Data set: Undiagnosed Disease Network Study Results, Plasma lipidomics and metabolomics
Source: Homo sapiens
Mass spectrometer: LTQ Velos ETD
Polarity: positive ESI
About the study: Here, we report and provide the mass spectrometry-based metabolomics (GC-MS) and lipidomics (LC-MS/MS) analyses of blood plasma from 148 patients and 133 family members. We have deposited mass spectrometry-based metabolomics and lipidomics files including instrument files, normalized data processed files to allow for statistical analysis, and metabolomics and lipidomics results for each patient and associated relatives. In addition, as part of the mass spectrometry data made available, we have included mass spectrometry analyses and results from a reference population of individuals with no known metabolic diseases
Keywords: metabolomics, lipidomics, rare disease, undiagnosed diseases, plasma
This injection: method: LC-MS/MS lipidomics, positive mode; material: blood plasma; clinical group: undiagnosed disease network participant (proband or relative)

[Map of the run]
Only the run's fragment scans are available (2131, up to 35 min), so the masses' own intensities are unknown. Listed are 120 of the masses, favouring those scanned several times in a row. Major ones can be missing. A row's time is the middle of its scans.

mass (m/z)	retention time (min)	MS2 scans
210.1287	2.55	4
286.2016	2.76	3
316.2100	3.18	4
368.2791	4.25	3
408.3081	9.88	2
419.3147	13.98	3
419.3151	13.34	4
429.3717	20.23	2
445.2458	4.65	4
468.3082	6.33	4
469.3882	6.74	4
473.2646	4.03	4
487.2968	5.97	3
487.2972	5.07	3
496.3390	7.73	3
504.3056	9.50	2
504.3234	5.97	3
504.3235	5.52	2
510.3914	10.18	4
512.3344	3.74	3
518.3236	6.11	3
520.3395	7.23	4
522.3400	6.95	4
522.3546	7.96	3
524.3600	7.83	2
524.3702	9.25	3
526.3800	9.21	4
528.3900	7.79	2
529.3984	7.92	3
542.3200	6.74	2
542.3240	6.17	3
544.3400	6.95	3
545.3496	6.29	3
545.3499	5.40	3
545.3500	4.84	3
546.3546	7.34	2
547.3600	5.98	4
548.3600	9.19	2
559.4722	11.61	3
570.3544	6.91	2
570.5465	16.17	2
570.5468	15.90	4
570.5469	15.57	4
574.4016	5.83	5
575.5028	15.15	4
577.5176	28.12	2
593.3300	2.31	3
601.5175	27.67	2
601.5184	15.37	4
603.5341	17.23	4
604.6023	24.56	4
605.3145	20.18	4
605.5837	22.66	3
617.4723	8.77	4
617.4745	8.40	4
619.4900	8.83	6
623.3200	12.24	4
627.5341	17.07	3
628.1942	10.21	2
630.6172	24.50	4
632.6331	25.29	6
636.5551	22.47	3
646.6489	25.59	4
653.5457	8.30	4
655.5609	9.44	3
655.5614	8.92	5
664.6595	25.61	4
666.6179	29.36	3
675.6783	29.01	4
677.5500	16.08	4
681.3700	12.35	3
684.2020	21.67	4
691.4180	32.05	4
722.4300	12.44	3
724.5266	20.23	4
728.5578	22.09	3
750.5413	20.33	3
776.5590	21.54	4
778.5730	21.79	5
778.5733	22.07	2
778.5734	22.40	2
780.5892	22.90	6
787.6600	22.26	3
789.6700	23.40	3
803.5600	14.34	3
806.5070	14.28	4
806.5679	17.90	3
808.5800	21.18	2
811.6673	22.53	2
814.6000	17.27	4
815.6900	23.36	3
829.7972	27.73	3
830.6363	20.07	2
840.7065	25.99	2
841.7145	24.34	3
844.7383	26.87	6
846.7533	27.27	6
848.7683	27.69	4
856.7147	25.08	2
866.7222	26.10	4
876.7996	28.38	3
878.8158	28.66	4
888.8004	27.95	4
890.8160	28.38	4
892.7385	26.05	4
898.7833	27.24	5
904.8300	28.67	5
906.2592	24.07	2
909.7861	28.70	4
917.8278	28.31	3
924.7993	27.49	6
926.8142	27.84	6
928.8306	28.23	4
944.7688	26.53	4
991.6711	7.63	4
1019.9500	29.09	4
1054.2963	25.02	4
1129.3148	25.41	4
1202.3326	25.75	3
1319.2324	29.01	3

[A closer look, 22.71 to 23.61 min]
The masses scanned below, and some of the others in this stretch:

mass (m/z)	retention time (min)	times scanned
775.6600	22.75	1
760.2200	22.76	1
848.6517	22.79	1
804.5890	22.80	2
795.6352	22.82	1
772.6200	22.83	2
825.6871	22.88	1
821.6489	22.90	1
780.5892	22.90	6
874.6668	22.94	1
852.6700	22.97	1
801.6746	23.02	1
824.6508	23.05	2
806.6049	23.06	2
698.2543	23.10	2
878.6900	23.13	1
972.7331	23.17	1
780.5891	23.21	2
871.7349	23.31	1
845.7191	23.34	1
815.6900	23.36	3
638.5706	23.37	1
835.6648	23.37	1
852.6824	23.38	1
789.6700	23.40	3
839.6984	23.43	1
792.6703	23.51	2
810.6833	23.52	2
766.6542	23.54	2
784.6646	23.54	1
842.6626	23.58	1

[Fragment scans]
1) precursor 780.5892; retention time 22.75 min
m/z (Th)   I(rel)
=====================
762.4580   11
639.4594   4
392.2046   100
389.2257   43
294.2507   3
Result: Ion formula C45H83NO7P+; adduct and structure open. This scan alone may not settle the call.

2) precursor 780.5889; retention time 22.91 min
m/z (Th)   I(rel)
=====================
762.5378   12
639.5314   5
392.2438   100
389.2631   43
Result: Ion formula C45H83NO7P+; adduct and structure open. This scan alone may not settle the call.

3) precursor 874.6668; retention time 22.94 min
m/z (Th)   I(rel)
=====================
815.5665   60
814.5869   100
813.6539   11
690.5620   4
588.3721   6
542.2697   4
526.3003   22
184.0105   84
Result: Tentative composition C52H93NO7P+. This scan alone may not settle the call.

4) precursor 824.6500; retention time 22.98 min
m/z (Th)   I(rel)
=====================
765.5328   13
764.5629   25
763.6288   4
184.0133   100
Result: Tentative composition C48H91NO7P+. This scan alone may not settle the call. Estimated probability 0.79.

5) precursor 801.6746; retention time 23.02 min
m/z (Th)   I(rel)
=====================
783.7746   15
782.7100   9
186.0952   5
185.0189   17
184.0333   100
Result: Tentative composition C46H92N2O6P+. What was isolated is the M+2 isotope of that ion.

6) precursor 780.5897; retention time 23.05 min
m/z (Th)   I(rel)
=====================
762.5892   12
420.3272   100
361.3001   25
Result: Tentative composition C45H83NO7P+. Estimated probability 0.88.
Peaks: 420.3272 C29H42NO+

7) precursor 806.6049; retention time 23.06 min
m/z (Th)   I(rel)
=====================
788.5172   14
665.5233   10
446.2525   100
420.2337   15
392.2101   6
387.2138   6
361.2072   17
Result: Ion formula C47H85NO7P+; adduct and structure open. This scan alone may not settle the call.

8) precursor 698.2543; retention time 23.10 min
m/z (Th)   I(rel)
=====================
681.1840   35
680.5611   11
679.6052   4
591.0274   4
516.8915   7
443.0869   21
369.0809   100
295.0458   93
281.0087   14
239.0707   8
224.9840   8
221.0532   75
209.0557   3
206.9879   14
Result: Reads as siloxane background ion. This scan alone may not settle the call. Estimated probability 0.93.

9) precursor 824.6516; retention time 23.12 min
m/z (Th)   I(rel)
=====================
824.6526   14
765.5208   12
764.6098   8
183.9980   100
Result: Tentative composition C48H91NO7P+. This scan alone may not settle the call. Much of the strong signal is not assigned to this ion.

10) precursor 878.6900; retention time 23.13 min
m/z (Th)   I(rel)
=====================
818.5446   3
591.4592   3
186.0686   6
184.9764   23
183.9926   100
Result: Tentative composition C52H95NO7P+. What was isolated is the M+2 isotope of that ion. Estimated probability 0.61.

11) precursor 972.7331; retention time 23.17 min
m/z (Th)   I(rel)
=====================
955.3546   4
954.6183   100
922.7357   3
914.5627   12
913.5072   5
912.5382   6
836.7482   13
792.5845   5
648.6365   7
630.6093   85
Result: Tentative composition C54H102NO13+.

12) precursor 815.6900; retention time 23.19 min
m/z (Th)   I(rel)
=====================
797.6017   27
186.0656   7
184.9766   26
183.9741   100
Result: Tentative composition C47H94N2O6P+. What was isolated is the M+2 isotope of that ion.

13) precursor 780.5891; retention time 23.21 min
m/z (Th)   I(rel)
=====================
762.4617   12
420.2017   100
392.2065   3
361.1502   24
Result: Tentative composition C45H83NO7P+.

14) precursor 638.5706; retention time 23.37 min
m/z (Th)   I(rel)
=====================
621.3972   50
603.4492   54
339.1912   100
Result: Tentative composition C39H76NO5+. This scan alone may not settle the call. Much of the strong signal is not assigned to this ion.

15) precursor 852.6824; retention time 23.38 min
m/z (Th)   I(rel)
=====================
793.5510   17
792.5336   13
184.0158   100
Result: Tentative composition C50H95NO7P+. Estimated probability 0.56.
Peaks: 184.0158 C7H7NO3P+

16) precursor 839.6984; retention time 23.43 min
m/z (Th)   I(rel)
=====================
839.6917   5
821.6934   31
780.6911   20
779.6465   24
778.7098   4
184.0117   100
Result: Tentative composition C49H96N2O6P+. This scan alone may not settle the call.

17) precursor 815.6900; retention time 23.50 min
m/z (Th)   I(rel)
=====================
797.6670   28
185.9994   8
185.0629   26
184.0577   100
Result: Tentative composition C47H94N2O6P+. What was isolated is the M+2 isotope of that ion.

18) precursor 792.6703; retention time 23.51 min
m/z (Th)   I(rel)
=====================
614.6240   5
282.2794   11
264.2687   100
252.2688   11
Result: Likely the lipid HexCer 42:2;O2 (C48H91NO8, [M+H-H2O]+). Estimated probability 0.82.
Peaks: 252.2688 C17H34N+; 264.2687 C18H34N+; 282.2794 C18H36NO+; 614.6240 C42H80NO+

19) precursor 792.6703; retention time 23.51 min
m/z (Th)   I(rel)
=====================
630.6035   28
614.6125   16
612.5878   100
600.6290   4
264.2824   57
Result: Ion formula C48H90NO7+; adduct and structure open. This scan alone may not settle the call.

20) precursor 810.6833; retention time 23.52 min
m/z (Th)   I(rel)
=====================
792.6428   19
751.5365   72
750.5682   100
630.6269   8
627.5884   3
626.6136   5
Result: Tentative composition C48H92NO8+. This scan alone may not settle the call. Much of the strong signal is not assigned to this ion.

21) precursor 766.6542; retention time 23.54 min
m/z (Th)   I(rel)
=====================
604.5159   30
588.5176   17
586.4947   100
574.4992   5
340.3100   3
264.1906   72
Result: Ion formula C46H88NO7+; adduct and structure open. This scan alone may not settle the call.

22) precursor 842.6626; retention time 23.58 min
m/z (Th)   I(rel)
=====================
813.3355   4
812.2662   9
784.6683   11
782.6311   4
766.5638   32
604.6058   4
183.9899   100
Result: Tentative composition C48H93NO8P+. This scan alone may not settle the call. Much of the strong signal is not assigned to this ion.

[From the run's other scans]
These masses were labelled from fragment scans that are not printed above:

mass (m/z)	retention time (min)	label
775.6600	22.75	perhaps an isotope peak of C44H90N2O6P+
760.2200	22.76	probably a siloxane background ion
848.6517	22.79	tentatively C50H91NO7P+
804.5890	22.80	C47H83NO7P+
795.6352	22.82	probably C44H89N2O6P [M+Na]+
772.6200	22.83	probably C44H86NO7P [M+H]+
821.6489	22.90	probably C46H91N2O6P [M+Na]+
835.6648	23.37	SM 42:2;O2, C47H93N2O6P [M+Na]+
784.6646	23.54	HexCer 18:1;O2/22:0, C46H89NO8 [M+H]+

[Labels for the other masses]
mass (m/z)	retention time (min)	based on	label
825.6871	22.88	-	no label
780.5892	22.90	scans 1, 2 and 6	probably C45H83NO7P+
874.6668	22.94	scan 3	tentatively C52H93NO7P+
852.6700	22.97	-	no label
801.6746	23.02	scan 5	perhaps an isotope peak of C46H92N2O6P+
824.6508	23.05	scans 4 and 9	tentatively C48H91NO7P+
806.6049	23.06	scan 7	probably C47H85NO7P+
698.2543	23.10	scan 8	probably a siloxane background ion
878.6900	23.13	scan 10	perhaps an isotope peak of C52H95NO7P+
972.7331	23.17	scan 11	tentatively C54H102NO13+
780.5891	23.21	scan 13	tentatively C45H83NO7P+
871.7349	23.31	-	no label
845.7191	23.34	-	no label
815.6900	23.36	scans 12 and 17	perhaps an isotope peak of C47H94N2O6P+
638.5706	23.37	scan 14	tentatively C39H76NO5+ (the spectrum may be mixed)
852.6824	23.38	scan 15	tentatively C50H95NO7P+
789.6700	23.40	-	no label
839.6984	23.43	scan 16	tentatively C49H96N2O6P+
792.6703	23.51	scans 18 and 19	likely HexCer 42:2;O2, C48H91NO8 [M+H-H2O]+
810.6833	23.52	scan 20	tentatively C48H92NO8+ (the spectrum may be mixed)
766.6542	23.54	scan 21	probably C46H88NO7+
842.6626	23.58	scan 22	tentatively C48H93NO8P+ (the spectrum may be mixed)